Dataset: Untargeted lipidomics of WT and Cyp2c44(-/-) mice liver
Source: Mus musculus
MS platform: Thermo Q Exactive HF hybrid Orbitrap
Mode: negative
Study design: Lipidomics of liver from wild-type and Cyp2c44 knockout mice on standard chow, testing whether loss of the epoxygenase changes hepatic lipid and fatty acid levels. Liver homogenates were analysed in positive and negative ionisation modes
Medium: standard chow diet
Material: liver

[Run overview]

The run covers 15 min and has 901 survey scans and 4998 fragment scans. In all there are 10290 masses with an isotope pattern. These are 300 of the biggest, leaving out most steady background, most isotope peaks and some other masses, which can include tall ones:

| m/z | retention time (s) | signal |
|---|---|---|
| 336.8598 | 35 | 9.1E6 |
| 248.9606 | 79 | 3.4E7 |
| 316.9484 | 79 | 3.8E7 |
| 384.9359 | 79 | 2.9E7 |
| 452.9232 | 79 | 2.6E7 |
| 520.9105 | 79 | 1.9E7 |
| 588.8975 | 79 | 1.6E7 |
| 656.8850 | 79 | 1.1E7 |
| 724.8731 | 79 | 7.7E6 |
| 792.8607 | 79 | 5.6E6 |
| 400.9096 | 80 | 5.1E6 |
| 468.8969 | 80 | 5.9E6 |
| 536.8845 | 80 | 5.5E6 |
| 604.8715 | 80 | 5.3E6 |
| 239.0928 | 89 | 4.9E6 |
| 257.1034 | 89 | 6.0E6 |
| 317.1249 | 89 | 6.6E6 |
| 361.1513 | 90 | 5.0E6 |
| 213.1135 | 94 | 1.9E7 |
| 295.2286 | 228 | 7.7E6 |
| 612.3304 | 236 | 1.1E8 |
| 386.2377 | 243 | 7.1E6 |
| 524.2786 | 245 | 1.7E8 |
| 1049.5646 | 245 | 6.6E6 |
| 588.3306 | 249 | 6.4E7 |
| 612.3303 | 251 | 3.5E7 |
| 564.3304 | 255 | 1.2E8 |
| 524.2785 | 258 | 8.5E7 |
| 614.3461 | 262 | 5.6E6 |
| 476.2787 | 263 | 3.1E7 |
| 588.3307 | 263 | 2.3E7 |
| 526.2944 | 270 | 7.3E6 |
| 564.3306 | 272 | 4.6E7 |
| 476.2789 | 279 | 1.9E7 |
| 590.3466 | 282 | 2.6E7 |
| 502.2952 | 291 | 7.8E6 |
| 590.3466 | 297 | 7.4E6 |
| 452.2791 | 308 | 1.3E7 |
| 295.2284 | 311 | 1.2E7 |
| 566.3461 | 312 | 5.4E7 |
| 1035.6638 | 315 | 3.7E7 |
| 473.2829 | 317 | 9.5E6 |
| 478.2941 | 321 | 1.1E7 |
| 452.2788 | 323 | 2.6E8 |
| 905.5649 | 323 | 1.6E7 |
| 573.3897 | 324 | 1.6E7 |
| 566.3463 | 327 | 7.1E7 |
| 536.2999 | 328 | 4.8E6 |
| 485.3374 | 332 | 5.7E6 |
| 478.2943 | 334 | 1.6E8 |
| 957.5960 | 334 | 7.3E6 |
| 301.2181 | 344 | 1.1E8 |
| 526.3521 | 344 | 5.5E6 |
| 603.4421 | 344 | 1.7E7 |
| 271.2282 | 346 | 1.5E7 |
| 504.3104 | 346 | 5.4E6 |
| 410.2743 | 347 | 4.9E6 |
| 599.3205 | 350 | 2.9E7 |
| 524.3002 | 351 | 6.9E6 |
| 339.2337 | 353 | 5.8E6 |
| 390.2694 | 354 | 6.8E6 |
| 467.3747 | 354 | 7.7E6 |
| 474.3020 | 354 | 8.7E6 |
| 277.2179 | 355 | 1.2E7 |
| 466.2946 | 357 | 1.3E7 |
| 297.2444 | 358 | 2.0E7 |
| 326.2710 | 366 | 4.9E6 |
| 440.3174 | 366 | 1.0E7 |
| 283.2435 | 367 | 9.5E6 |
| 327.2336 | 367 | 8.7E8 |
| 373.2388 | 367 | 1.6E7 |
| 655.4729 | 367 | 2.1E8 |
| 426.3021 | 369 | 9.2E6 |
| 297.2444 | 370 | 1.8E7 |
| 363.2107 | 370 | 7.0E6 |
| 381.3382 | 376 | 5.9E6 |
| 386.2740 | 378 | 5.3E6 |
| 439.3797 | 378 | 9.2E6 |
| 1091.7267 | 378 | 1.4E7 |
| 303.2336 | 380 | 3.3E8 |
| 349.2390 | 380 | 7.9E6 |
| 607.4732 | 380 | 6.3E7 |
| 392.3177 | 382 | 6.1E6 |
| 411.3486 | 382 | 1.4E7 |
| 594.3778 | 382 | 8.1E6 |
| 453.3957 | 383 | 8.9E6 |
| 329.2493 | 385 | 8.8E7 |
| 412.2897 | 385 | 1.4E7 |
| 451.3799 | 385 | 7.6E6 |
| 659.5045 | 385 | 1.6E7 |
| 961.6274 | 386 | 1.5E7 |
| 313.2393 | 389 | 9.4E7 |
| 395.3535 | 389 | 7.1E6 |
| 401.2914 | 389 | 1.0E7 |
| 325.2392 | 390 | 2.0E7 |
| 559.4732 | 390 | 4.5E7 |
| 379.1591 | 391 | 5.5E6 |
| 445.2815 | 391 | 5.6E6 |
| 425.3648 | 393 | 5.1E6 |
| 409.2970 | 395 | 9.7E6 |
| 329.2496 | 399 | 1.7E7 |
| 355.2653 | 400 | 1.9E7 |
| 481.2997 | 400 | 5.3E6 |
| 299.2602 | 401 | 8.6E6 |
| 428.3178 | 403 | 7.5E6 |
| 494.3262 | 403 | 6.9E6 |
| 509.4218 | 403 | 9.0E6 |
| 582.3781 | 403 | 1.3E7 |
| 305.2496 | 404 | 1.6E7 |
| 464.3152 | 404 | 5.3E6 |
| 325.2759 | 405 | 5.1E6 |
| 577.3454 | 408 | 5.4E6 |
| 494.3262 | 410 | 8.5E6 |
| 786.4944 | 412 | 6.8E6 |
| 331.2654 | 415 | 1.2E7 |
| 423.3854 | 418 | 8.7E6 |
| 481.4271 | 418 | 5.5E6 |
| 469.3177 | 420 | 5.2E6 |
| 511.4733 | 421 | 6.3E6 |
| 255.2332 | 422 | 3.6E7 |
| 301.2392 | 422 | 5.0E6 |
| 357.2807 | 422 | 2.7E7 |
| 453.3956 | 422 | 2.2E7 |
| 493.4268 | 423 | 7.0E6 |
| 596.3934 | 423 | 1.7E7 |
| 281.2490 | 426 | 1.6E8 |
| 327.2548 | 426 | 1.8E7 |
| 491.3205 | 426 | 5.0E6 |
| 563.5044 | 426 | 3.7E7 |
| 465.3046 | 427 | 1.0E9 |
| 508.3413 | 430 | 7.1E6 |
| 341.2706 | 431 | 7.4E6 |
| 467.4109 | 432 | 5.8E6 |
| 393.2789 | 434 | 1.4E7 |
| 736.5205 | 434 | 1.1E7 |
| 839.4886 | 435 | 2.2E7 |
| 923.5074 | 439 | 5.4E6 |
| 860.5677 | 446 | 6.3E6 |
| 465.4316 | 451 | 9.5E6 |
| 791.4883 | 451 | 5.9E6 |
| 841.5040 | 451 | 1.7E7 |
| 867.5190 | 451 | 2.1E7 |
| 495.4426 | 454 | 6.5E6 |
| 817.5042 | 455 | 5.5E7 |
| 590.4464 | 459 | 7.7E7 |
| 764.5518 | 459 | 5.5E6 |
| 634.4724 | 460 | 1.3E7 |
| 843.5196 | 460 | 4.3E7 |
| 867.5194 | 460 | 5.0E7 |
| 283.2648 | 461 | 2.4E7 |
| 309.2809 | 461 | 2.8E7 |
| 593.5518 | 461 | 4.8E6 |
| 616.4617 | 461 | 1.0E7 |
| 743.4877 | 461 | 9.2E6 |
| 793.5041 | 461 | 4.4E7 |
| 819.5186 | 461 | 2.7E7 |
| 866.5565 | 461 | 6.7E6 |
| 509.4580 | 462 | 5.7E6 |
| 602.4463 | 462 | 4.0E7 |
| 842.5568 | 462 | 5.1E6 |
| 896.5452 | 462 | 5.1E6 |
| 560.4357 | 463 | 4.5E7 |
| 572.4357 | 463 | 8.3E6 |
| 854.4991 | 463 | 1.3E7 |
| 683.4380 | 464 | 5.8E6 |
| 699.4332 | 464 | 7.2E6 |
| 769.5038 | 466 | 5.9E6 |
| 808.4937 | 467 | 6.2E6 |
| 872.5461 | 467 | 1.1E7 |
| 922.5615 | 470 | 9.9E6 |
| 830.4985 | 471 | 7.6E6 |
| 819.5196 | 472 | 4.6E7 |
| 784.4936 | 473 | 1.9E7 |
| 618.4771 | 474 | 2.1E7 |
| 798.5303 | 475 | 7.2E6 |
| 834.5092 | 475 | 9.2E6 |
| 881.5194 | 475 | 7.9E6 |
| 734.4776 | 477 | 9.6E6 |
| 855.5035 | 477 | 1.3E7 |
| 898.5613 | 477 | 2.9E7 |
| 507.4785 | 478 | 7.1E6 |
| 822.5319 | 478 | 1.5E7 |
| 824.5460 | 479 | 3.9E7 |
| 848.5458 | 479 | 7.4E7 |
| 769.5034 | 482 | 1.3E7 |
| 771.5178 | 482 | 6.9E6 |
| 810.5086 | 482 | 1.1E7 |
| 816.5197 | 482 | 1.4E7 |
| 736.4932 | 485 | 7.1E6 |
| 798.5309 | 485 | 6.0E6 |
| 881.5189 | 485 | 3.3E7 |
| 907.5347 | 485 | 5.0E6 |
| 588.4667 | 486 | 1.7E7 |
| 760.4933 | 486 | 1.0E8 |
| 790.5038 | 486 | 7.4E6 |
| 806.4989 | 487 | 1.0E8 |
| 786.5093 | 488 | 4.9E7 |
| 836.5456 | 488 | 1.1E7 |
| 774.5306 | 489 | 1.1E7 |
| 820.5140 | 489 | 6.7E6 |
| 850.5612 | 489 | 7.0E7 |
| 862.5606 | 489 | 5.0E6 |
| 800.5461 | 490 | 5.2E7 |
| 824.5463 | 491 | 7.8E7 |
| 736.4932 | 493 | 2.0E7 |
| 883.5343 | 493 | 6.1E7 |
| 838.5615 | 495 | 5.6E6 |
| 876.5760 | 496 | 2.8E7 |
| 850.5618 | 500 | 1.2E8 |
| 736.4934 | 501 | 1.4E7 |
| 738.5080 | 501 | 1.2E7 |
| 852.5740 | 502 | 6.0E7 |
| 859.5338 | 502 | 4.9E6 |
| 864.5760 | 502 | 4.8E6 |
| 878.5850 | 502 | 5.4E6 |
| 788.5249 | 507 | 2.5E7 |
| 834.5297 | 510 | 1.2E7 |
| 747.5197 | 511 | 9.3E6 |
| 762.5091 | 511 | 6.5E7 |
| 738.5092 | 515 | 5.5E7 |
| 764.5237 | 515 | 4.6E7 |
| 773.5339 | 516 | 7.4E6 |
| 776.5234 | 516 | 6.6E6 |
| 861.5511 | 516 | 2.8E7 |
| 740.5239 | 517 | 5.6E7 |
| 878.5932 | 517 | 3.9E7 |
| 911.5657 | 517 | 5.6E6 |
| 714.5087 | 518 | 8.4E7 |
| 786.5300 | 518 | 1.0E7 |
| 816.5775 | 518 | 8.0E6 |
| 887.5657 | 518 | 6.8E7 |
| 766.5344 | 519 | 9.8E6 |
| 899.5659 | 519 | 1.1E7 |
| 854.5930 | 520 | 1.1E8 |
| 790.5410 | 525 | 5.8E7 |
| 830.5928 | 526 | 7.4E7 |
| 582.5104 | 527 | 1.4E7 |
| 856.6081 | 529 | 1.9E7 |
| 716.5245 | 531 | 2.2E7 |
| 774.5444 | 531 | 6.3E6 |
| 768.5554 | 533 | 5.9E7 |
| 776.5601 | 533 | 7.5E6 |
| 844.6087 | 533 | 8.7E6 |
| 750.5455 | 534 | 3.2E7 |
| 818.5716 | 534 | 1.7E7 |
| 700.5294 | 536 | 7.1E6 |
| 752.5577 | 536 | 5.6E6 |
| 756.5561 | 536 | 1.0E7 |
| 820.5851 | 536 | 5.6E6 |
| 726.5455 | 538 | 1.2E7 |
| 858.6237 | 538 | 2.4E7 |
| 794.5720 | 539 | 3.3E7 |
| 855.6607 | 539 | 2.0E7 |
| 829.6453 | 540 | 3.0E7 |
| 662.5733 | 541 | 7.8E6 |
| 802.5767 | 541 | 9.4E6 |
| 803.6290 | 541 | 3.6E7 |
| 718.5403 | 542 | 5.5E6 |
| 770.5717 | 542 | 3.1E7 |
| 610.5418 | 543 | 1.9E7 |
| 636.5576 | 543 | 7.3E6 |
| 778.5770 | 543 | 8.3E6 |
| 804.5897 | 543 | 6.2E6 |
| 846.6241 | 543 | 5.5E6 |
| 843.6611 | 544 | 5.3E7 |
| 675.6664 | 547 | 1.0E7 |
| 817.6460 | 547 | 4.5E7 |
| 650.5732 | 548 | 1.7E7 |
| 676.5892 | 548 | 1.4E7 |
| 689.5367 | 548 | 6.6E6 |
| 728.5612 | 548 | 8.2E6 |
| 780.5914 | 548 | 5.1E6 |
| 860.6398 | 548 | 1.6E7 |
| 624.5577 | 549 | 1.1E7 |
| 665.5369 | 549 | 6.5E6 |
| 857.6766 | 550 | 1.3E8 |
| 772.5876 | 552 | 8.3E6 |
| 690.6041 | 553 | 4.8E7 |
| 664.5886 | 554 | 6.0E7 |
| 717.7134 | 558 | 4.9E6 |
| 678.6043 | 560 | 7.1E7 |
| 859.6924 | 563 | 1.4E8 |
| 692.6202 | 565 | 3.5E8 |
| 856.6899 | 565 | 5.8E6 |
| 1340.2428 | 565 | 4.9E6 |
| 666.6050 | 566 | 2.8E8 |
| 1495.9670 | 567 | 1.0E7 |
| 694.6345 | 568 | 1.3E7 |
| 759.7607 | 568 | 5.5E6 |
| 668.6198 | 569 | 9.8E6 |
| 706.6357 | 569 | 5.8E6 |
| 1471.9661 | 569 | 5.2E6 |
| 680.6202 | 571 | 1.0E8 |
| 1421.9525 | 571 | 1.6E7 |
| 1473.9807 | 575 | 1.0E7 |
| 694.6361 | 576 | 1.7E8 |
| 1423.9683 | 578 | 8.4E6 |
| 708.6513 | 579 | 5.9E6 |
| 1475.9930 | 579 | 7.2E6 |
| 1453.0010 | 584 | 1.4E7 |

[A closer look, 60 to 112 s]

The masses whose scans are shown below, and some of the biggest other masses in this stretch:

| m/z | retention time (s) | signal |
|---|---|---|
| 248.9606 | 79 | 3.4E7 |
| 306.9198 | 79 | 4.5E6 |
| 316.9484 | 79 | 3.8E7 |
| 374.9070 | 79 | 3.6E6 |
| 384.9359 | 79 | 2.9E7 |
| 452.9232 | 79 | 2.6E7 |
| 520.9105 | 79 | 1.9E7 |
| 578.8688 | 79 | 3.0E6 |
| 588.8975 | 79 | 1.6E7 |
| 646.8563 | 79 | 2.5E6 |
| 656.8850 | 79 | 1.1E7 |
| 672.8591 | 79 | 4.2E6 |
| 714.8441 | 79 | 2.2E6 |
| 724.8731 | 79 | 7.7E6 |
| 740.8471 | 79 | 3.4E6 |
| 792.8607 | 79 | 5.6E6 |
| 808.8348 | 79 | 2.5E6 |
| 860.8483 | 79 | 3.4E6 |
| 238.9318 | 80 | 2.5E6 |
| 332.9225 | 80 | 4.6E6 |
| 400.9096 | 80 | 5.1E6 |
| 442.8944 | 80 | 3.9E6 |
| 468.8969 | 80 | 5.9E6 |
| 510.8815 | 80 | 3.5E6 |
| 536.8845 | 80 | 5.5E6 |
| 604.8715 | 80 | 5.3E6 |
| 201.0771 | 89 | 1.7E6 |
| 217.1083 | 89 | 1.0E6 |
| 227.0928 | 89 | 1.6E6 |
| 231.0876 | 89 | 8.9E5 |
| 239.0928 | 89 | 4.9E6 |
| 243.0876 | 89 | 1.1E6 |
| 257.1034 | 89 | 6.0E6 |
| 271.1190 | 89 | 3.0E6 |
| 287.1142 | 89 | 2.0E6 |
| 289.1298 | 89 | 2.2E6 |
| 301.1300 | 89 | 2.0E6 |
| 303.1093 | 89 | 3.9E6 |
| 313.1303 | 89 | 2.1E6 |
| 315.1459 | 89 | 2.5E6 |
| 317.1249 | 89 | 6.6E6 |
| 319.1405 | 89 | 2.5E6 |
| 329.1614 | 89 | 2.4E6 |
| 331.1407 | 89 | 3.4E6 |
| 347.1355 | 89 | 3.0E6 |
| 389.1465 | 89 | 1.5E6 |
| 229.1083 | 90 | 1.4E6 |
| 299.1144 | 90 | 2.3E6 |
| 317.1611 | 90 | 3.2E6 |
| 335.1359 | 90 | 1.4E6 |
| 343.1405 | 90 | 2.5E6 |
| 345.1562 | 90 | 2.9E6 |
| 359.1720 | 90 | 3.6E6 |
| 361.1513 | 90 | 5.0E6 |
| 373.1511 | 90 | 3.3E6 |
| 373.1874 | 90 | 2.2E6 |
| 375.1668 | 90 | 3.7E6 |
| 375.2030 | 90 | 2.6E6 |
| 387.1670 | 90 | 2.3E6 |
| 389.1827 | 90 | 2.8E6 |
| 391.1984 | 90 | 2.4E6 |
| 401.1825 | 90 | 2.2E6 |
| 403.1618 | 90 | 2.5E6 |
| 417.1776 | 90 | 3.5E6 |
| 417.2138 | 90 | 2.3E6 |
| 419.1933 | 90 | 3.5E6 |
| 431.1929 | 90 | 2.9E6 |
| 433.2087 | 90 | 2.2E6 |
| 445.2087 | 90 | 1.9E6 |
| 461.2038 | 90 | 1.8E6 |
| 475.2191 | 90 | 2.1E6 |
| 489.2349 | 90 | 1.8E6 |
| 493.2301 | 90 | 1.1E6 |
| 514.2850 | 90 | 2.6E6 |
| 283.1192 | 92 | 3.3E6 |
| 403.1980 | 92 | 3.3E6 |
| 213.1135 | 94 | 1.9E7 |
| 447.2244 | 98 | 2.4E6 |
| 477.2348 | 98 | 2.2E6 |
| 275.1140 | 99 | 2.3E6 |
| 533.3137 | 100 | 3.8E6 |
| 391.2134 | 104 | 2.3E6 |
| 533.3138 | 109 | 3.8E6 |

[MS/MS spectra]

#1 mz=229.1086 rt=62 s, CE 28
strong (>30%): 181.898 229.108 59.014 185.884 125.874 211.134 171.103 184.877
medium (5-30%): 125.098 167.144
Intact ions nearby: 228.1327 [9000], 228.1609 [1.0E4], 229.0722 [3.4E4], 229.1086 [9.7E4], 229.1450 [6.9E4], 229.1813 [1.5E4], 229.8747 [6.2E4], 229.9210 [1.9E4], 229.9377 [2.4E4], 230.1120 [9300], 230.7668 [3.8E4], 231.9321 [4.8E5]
Ion formula probably C11H17O5-. This ion alone may not settle the call. The spectrum may be mixed.

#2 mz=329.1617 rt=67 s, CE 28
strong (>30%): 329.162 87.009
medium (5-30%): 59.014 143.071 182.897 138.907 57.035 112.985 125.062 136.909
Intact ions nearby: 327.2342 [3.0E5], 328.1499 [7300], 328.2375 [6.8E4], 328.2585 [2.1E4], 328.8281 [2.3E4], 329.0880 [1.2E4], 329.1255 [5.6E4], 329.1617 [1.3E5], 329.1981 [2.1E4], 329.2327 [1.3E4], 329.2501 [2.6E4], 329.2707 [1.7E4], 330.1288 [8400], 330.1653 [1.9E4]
Ion formula probably C16H25O7-. This ion alone may not settle the call. The spectrum may be mixed.
Peaks:
- 329.162 precursor
- 143.071 C7H11O3-
- 125.062 C7H9O2-
- 87.009 C3H3O3-
- 59.014 C2H3O2-
- 57.035 C3H5O-

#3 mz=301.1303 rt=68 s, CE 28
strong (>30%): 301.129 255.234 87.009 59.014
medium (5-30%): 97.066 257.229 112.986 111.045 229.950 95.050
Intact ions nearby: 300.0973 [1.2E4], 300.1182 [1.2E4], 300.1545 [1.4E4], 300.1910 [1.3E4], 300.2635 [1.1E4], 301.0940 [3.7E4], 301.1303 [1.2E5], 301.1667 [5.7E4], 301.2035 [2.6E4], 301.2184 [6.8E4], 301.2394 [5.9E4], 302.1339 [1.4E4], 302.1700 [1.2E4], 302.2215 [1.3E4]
Fragments with one fitting formula: 111.045 C6H7O2-, 97.066 C6H9O-, 95.050 C6H7O-, 87.009 C3H3O3-, 59.014 C2H3O2-. The spectrum may be mixed.

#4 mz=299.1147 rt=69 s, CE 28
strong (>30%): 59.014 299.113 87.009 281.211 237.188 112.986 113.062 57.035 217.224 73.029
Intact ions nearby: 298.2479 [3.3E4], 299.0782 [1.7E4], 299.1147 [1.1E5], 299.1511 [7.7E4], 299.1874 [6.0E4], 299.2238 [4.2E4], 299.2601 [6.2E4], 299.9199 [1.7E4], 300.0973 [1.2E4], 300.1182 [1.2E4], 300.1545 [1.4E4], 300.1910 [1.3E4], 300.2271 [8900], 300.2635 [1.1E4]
Ion formula probably C14H19O7-. This ion alone may not settle the call. The spectrum may be mixed.
Peaks:
- 299.113 precursor
- 113.062 C6H9O2-
- 87.009 C3H3O3-
- 73.029 C3H5O2-
- 59.014 C2H3O2-
- 57.035 C3H5O-

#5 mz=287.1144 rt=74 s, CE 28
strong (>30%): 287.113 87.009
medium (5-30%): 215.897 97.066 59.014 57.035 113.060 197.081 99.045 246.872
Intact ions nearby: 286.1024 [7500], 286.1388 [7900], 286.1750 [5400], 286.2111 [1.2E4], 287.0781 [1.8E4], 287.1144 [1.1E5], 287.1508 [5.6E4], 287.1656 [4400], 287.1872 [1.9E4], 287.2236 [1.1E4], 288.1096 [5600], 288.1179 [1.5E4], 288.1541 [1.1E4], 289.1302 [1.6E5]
Ion formula probably C13H19O7-. The spectrum may be mixed.
Peaks:
- 287.113 precursor
- 113.060 C6H9O2-
- 99.045 C5H7O2-
- 97.066 C6H9O-
- 87.009 C3H3O3-
- 59.014 C2H3O2-
- 57.035 C3H5O-

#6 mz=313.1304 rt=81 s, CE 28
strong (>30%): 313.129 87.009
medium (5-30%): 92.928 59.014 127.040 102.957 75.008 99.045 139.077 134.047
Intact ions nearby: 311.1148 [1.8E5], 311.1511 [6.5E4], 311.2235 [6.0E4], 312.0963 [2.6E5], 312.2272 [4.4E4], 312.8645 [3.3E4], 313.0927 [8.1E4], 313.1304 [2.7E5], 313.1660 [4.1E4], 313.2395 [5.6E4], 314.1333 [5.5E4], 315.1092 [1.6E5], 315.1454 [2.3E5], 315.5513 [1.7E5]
Likely formula C15H22O7 ([M-H]-, ion C15H21O7-). This ion alone may not settle the call.
Peaks:
- 313.129 precursor
- 139.077 C8H11O2-
- 127.040 C6H7O3-
- 99.045 C5H7O2-
- 87.009 C3H3O3-
- 75.008 C2H3O3-
- 59.014 C2H3O2-

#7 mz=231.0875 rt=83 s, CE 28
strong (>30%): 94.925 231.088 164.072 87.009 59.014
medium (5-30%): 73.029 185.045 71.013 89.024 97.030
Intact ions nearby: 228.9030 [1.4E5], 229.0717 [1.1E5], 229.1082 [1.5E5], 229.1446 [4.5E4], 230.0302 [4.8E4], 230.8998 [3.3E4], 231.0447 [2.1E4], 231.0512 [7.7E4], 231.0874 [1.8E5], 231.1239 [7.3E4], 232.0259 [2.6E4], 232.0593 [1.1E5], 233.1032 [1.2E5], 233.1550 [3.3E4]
Composition C10H15O6-; not identified further. The spectrum may be mixed.

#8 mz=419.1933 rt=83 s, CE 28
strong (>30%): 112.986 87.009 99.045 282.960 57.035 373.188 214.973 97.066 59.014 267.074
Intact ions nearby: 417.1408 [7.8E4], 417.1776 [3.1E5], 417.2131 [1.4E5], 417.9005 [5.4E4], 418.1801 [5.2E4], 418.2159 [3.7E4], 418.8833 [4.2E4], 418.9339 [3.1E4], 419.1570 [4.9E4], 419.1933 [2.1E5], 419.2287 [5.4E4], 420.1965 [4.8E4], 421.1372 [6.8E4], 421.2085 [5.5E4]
Ion formula probably C19H31O10-.
Peaks:
- 373.188 C18H29O8- loss of CH2O2
- 99.045 C5H7O2-
- 97.066 C6H9O-
- 87.009 C3H3O3-
- 59.014 C2H3O2-
- 57.035 C3H5O-

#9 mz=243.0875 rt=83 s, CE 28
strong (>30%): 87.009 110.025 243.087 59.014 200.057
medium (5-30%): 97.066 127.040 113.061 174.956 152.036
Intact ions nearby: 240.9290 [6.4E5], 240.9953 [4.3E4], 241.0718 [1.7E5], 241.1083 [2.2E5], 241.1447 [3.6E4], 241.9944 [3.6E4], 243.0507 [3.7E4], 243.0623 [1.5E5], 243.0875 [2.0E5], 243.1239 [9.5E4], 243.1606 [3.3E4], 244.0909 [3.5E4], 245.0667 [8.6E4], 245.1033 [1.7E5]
Likely formula C11H16O6 ([M-H]-, ion C11H15O6-).
Peaks:
- 243.087 precursor
- 127.040 C6H7O3-
- 113.061 C6H9O2-
- 97.066 C6H9O-
- 87.009 C3H3O3-
- 59.014 C2H3O2-

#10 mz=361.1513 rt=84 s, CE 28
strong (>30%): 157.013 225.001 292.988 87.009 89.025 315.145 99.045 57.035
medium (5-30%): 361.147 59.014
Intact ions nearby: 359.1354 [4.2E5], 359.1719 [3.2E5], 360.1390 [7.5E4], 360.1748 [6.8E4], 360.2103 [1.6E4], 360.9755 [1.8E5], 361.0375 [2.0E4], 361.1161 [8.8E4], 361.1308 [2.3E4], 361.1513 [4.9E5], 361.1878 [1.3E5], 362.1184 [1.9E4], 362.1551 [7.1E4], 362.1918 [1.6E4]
Ion formula probably C16H25O9-. This ion alone may not settle the call.
Peaks:
- 361.147 precursor
- 315.145 C15H23O7- loss of CH2O2
- 99.045 C5H7O2-
- 89.025 C3H5O3-
- 87.009 C3H3O3-
- 59.014 C2H3O2-
- 57.035 C3H5O-

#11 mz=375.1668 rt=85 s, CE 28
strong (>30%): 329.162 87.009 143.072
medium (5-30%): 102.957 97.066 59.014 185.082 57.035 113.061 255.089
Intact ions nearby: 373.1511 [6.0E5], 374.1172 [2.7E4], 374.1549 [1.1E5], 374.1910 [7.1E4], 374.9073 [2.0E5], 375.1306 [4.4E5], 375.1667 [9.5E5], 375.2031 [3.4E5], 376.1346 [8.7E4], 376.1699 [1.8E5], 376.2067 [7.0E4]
Ion formula probably C17H27O9-. The spectrum may be mixed.
Peaks:
- 329.162 C16H25O7- loss of CH2O2
- 185.082 C9H13O4-
- 143.072 C7H11O3-
- 113.061 C6H9O2-
- 97.066 C6H9O-
- 87.009 C3H3O3-
- 59.014 C2H3O2-
- 57.035 C3H5O-

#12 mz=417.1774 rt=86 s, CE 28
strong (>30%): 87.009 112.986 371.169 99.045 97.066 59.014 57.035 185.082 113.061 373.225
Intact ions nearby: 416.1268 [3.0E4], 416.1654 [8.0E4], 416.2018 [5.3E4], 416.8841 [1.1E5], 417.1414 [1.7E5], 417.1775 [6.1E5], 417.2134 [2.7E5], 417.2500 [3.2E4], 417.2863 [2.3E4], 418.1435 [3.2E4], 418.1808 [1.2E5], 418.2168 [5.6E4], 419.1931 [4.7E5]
Ion formula probably C19H29O10-. The spectrum may be mixed.
Peaks:
- 185.082 C9H13O4-
- 113.061 C6H9O2-
- 99.045 C5H7O2-
- 97.066 C6H9O-
- 87.009 C3H3O3-
- 59.014 C2H3O2-
- 57.035 C3H5O-

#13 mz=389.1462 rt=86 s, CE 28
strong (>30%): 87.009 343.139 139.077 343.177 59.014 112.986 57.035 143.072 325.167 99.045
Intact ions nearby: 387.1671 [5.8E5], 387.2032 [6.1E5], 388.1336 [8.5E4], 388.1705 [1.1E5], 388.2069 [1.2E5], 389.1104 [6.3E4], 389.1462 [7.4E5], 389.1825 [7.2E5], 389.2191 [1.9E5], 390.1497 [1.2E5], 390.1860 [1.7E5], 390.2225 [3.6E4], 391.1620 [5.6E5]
Composition C17H25O10-; not identified further.
Peaks:
- 143.072 C7H11O3-
- 139.077 C8H11O2-
- 99.045 C5H7O2-
- 87.009 C3H3O3-
- 59.014 C2H3O2-
- 57.035 C3H5O-

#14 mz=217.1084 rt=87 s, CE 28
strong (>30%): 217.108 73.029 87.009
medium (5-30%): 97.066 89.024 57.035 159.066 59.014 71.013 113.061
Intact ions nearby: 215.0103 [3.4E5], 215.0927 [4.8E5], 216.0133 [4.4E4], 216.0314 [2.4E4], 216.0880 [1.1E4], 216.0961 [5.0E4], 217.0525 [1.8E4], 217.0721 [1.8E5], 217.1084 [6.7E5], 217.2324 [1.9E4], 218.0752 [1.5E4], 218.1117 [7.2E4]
Composition C10H17O5-; not identified further.
Peaks:
- 217.108 precursor
- 159.066 C7H11O4- loss of C3H6O
- 113.061 C6H9O2-
- 97.066 C6H9O-
- 89.024 C3H5O3-
- 87.009 C3H3O3-
- 73.029 C3H5O2-
- 71.013 C3H3O2-
- 59.014 C2H3O2-
- 57.035 C3H5O-

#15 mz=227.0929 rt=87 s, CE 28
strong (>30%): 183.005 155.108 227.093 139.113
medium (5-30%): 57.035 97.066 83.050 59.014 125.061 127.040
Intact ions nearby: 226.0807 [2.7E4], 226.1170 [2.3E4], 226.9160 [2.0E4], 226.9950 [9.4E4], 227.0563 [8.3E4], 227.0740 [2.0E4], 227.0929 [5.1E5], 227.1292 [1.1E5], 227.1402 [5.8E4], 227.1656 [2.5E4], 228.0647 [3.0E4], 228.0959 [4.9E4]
Likely formula C11H16O5 ([M-H]-, ion C11H15O5-).
Peaks:
- 227.093 precursor
- 155.108 C9H15O2- loss of C2O3
- 139.113 C9H15O- loss of C2O4
- 127.040 C6H7O3-
- 125.061 C7H9O2-
- 97.066 C6H9O-
- 83.050 C5H7O-
- 59.014 C2H3O2-
- 57.035 C3H5O-

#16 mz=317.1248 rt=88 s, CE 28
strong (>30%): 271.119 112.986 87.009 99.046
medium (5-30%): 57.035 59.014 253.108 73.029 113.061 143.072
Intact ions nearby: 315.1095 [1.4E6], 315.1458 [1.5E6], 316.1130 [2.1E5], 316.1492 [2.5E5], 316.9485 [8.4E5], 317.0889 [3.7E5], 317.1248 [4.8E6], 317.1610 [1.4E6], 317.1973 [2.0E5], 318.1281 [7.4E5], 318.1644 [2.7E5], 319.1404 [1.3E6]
Composition C14H21O8-; not identified further.
Peaks:
- 271.119 C13H19O6- loss of CH2O2
- 253.108 C13H17O5- loss of CH2O2 + H2O
- 143.072 C7H11O3-
- 113.061 C6H9O2-
- 99.046 C5H7O2-
- 87.009 C3H3O3-
- 73.029 C3H5O2-
- 59.014 C2H3O2-
- 57.035 C3H5O-

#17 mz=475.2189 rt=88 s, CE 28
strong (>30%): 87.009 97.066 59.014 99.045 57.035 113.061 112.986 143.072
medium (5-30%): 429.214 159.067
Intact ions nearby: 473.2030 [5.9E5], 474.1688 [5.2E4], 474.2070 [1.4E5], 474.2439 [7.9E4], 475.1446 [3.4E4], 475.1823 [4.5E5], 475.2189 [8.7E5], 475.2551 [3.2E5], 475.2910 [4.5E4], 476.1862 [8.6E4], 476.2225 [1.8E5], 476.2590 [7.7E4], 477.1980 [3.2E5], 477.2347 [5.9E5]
Composition C22H35O11-; not identified further.
Peaks:
- 429.214 C21H33O9- loss of CH2O2
- 159.067 C7H11O4-
- 143.072 C7H11O3-
- 113.061 C6H9O2-
- 99.045 C5H7O2-
- 97.066 C6H9O-
- 87.009 C3H3O3-
- 59.014 C2H3O2-
- 57.035 C3H5O-

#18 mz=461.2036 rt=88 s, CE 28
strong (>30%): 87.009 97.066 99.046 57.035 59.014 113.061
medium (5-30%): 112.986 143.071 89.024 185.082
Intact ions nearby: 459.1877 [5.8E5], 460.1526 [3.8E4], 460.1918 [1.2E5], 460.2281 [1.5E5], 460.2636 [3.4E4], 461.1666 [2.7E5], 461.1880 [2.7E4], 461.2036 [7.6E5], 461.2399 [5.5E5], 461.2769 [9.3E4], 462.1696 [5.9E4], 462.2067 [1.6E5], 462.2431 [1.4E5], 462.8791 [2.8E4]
Composition C21H33O11-; not identified further.
Peaks:
- 185.082 C9H13O4-
- 143.071 C7H11O3-
- 113.061 C6H9O2-
- 99.046 C5H7O2-
- 97.066 C6H9O-
- 89.024 C3H5O3-
- 87.009 C3H3O3-
- 59.014 C2H3O2-
- 57.035 C3H5O-

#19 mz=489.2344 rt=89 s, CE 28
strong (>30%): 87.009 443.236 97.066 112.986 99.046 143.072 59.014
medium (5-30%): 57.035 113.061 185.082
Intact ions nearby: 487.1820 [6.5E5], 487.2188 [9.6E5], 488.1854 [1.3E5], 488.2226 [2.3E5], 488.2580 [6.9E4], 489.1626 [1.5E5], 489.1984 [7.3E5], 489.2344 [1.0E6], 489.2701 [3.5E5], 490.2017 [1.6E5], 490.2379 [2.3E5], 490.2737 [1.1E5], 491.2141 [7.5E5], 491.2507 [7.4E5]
Composition C23H37O11-; not identified further.
Peaks:
- 185.082 C9H13O4-
- 143.072 C7H11O3-
- 113.061 C6H9O2-
- 99.046 C5H7O2-
- 97.066 C6H9O-
- 87.009 C3H3O3-
- 59.014 C2H3O2-
- 57.035 C3H5O-

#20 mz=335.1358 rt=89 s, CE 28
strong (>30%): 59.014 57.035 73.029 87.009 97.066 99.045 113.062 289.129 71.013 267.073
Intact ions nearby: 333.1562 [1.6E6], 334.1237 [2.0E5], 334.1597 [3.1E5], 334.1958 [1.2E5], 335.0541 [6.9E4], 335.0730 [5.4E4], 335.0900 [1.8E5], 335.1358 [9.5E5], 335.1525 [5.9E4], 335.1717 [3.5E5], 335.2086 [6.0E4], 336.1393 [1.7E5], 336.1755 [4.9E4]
Composition C14H23O9-; not identified further. This ion alone may not settle the call.
Peaks:
- 267.073 C9H15O9- loss of C5H8
- 113.062 C6H9O2-
- 99.045 C5H7O2-
- 97.066 C6H9O-
- 87.009 C3H3O3-
- 73.029 C3H5O2-
- 71.013 C3H3O2-
- 59.014 C2H3O2-
- 57.035 C3H5O-

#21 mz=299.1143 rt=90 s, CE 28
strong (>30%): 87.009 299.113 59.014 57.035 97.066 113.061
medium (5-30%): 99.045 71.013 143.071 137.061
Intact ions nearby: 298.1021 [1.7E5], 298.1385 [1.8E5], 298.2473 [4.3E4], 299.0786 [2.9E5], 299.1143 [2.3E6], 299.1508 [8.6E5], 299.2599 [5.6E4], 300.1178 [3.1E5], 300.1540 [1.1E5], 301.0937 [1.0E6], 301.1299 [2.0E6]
Composition C14H19O7-; not identified further.
Peaks:
- 299.113 precursor
- 143.071 C7H11O3-
- 137.061 C8H9O2-
- 113.061 C6H9O2-
- 99.045 C5H7O2-
- 97.066 C6H9O-
- 87.009 C3H3O3-
- 71.013 C3H3O2-
- 59.014 C2H3O2-
- 57.035 C3H5O-

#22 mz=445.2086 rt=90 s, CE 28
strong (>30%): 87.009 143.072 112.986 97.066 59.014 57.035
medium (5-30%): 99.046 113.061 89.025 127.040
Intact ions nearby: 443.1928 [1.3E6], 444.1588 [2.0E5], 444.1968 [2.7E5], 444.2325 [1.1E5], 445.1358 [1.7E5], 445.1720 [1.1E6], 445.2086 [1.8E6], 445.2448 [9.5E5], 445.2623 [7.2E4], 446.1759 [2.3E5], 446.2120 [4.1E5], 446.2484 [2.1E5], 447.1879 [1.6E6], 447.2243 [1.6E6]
Ion formula probably C21H33O10-. The spectrum may be mixed.
Peaks:
- 143.072 C7H11O3-
- 127.040 C6H7O3-
- 113.061 C6H9O2-
- 99.046 C5H7O2-
- 97.066 C6H9O-
- 89.025 C3H5O3-
- 87.009 C3H3O3-
- 59.014 C2H3O2-
- 57.035 C3H5O-

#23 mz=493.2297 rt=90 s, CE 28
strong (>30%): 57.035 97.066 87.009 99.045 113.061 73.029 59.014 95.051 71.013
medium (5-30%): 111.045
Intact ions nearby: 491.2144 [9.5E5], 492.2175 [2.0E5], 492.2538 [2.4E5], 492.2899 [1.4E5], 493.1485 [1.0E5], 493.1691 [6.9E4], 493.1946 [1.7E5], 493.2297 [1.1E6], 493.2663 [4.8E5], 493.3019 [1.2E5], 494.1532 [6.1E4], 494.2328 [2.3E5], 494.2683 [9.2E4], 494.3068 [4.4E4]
Composition C22H37O12-; not identified further.
Peaks:
- 113.061 C6H9O2-
- 111.045 C6H7O2-
- 99.045 C5H7O2-
- 97.066 C6H9O-
- 95.051 C6H7O-
- 87.009 C3H3O3-
- 73.029 C3H5O2-
- 71.013 C3H3O2-
- 59.014 C2H3O2-
- 57.035 C3H5O-

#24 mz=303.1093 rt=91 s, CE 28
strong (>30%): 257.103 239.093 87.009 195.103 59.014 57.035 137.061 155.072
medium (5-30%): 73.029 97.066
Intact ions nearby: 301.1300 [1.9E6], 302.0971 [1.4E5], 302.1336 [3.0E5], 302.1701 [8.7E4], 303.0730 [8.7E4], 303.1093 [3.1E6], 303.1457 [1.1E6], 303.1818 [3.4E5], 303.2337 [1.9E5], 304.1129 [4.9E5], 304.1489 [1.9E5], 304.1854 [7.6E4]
Elutes with scan 16, and together they fit one molecule, C12H18O6, as [M+CH3COO]- there and [M+HCOO]- here. So this ion is probably C13H19O8-.
Peaks:
- 257.103 C12H17O6- loss of CH2O2
- 239.093 C12H15O5- loss of CH2O2 + H2O
- 195.103 C11H15O3-
- 155.072 C8H11O3-
- 137.061 C8H9O2-
- 97.066 C6H9O-
- 87.009 C3H3O3-
- 73.029 C3H5O2-
- 59.014 C2H3O2-
- 57.035 C3H5O-

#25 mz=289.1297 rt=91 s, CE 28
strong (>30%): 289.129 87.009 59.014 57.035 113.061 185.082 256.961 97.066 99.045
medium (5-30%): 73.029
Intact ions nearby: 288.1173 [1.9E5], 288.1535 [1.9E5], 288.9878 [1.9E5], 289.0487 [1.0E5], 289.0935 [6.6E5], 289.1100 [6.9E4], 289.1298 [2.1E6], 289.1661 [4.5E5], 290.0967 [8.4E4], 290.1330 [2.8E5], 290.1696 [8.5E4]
Ion formula probably C13H21O7-.
Peaks:
- 289.129 precursor
- 185.082 C9H13O4-
- 113.061 C6H9O2-
- 99.045 C5H7O2-
- 97.066 C6H9O-
- 87.009 C3H3O3-
- 73.029 C3H5O2-
- 59.014 C2H3O2-
- 57.035 C3H5O-

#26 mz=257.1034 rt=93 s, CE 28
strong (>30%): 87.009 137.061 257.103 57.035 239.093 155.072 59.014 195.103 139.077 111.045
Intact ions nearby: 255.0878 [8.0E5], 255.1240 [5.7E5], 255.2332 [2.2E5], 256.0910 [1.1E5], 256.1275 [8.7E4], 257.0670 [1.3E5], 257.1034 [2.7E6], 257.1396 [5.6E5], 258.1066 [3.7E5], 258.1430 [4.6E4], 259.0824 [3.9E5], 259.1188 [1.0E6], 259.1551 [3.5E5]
Comes out with scan 16, and together they fit one molecule, C12H18O6, as [M+CH3COO]- there and [M-H]- here. The ion is then C12H17O6-.
Peaks:
- 257.103 precursor
- 239.093 C12H15O5- loss of H2O
- 195.103 C11H15O3- loss of CH2O3
- 155.072 C8H11O3-
- 139.077 C8H11O2-
- 137.061 C8H9O2-
- 111.045 C6H7O2-
- 87.009 C3H3O3-
- 59.014 C2H3O2-
- 57.035 C3H5O-

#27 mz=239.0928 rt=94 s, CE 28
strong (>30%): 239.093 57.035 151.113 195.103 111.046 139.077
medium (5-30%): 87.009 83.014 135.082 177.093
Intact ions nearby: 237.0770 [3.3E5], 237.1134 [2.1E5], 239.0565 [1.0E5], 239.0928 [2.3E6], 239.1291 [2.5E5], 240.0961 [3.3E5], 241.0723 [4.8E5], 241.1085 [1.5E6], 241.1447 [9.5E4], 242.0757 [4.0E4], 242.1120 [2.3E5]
Composition C12H15O5-; not identified further.
Peaks:
- 239.093 precursor
- 195.103 C11H15O3- loss of CO2
- 177.093 C11H13O2- loss of CH2O3
- 151.113 C10H15O- loss of C2O4
- 139.077 C8H11O2-
- 135.082 C9H11O-
- 111.046 C6H7O2-
- 87.009 C3H3O3-
- 83.014 C4H3O2-
- 57.035 C3H5O-

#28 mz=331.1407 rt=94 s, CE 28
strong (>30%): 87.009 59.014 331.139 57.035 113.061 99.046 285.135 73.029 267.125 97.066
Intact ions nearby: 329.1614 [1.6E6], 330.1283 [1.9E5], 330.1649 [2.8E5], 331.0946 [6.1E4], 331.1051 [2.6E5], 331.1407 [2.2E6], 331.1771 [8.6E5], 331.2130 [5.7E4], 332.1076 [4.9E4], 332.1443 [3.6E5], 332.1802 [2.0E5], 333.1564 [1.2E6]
Ion formula probably C15H23O8-.
Peaks:
- 331.139 precursor
- 285.135 C14H21O6- loss of CH2O2
- 267.125 C14H19O5- loss of CH2O2 + H2O
- 113.061 C6H9O2-
- 99.046 C5H7O2-
- 97.066 C6H9O-
- 87.009 C3H3O3-
- 73.029 C3H5O2-
- 59.014 C2H3O2-
- 57.035 C3H5O-

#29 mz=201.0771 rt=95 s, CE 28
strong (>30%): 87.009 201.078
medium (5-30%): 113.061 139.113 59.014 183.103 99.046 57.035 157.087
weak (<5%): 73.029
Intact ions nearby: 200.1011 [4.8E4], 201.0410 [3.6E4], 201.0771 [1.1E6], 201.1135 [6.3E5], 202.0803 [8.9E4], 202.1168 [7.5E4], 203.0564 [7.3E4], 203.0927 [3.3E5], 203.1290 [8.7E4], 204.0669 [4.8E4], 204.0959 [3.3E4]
Ion formula probably C9H13O5-.
Peaks:
- 201.078 precursor
- 157.087 C8H13O3- loss of CO2
- 113.061 C6H9O2- loss of C3H4O3
- 99.046 C5H7O2-
- 87.009 C3H3O3-
- 73.029 C3H5O2-
- 59.014 C2H3O2-
- 57.035 C3H5O-

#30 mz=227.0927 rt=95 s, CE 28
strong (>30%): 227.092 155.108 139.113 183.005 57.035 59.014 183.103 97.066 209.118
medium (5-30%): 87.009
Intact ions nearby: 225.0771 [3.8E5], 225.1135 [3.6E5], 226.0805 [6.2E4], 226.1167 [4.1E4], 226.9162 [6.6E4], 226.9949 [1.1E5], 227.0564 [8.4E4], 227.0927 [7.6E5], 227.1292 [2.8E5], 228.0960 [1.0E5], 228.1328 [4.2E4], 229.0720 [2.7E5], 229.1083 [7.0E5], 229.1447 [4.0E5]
Composition C11H15O5-; not identified further.
Peaks:
- 227.092 precursor
- 183.103 C10H15O3- loss of CO2
- 155.108 C9H15O2- loss of C2O3
- 139.113 C9H15O- loss of C2O4
- 97.066 C6H9O-
- 87.009 C3H3O3-
- 59.014 C2H3O2-
- 57.035 C3H5O-

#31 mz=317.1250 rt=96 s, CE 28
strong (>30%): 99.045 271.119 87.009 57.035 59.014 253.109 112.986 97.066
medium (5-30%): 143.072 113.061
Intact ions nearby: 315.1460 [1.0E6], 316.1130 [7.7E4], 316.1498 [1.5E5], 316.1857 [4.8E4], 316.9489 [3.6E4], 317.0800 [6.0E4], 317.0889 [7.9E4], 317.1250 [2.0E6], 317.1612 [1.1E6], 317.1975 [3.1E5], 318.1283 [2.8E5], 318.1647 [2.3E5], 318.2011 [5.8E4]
Comes out with scan 28, and the two masses fit one molecule, C13H20O6, as [M+CH3COO]- there and [M+HCOO]- here. That would make the ion C14H21O8-.
Peaks:
- 271.119 C13H19O6- loss of CH2O2
- 253.109 C13H17O5- loss of CH2O2 + H2O
- 143.072 C7H11O3-
- 113.061 C6H9O2-
- 99.045 C5H7O2-
- 97.066 C6H9O-
- 87.009 C3H3O3-
- 59.014 C2H3O2-
- 57.035 C3H5O-

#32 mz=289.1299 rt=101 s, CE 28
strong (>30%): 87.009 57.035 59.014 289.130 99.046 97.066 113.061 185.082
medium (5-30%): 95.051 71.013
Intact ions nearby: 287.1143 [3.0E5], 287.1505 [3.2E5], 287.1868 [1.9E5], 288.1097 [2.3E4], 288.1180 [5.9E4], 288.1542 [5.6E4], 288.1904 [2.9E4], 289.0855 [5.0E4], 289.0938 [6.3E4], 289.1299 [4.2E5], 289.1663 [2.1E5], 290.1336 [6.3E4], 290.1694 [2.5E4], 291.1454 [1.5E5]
Ion formula probably C13H21O7-.
Peaks:
- 289.130 precursor
- 185.082 C9H13O4-
- 113.061 C6H9O2-
- 99.046 C5H7O2-
- 97.066 C6H9O-
- 95.051 C6H7O-
- 87.009 C3H3O3-
- 71.013 C3H3O2-
- 59.014 C2H3O2-
- 57.035 C3H5O-

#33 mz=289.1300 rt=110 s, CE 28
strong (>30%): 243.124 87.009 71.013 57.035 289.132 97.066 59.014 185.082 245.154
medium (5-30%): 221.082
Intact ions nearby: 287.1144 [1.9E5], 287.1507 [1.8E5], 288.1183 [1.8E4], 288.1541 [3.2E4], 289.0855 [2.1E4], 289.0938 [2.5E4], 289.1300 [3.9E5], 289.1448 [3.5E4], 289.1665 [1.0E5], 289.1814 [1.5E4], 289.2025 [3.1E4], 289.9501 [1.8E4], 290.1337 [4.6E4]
Ion formula probably C13H21O7-.
Peaks:
- 289.132 precursor
- 243.124 C12H19O5- loss of CH2O2
- 221.082 C12H13O4-
- 185.082 C9H13O4-
- 97.066 C6H9O-
- 87.009 C3H3O3-
- 71.013 C3H3O2-
- 59.014 C2H3O2-
- 57.035 C3H5O-

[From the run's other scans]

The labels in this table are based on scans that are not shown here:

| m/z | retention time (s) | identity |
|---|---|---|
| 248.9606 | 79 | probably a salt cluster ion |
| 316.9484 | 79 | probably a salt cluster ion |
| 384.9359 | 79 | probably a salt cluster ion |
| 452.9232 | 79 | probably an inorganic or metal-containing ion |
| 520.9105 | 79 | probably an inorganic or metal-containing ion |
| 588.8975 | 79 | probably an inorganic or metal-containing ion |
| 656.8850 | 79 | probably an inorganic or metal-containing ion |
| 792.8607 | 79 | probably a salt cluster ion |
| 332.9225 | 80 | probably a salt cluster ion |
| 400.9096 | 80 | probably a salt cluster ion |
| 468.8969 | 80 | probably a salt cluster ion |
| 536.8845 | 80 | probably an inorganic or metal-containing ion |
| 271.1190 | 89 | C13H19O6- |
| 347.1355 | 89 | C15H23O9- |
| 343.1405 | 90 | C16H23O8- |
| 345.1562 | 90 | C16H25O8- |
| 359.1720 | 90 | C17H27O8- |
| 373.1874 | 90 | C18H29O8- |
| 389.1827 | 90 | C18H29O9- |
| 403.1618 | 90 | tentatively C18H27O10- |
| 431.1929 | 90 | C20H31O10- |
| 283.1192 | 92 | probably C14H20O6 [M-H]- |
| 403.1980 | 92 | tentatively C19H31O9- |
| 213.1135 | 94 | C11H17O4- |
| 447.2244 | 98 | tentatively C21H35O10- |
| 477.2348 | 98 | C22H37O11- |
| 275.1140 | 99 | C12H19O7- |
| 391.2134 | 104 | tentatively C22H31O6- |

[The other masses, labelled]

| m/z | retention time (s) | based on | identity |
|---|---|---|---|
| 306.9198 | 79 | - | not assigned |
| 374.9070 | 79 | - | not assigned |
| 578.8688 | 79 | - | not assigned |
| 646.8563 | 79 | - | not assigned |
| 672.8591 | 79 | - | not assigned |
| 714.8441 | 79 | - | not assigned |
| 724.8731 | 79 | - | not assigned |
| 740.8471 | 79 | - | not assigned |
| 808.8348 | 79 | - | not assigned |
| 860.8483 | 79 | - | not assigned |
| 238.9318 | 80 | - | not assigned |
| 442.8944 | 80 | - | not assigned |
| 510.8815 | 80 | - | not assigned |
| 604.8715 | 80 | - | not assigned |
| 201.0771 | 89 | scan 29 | tentatively C9H13O5- |
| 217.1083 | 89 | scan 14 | C10H17O5- |
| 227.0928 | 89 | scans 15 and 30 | probably C11H16O5 [M-H]- |
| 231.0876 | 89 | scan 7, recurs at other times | probably C10H15O6- (the spectrum may be mixed) (perhaps background, or a peak's tail) |
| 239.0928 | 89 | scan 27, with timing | probably [M-H-H2O]- of the molecule that gives 257.1034 (C12H18O6) |
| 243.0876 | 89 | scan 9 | probably C11H16O6 [M-H]- |
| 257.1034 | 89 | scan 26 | C12H17O6-, which with 303.1093 and 239.0928 fits [M-H]- of C12H18O6 |
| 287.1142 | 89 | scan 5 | tentatively C13H19O7- (the spectrum may be mixed) |
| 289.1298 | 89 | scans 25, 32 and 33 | tentatively C13H21O7- |
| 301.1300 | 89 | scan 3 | not assigned |
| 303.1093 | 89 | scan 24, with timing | probably [M+HCOO]- of the molecule that gives 257.1034 (C12H18O6) |
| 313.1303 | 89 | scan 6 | probably C15H22O7 [M-H]- |
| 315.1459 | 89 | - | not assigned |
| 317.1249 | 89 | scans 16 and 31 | C14H21O8- |
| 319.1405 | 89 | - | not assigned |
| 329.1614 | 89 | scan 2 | tentatively C16H25O7- (the spectrum may be mixed) |
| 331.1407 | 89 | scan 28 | tentatively C15H23O8- |
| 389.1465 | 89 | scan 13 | C17H25O10- |
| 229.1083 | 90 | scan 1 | tentatively C11H17O5- (the spectrum may be mixed) |
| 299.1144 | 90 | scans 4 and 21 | tentatively C14H19O7- (the spectrum may be mixed) |
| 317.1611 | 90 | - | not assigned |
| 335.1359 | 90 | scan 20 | probably C14H23O9- |
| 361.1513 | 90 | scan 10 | tentatively C16H25O9- |
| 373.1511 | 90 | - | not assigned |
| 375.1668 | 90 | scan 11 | tentatively C17H27O9- (the spectrum may be mixed) |
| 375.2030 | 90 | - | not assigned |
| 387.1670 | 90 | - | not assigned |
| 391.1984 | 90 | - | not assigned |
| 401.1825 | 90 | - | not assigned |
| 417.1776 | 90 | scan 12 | tentatively C19H29O10- (the spectrum may be mixed) |
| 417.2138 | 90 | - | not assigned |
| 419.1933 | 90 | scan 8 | tentatively C19H31O10- |
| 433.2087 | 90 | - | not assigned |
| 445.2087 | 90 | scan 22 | tentatively C21H33O10- (the spectrum may be mixed) |
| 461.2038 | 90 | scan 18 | C21H33O11- |
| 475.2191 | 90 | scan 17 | C22H35O11- |
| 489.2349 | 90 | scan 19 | C23H37O11- |
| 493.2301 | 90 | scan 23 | C22H37O12- |
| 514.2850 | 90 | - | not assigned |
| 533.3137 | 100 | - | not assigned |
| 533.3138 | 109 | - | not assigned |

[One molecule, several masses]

- At 89 s, 3 masses probably come from one molecule, C12H18O6: 257.1034 [M-H]-, 303.1093 [M+HCOO]- and 239.0928 [M-H-H2O]-.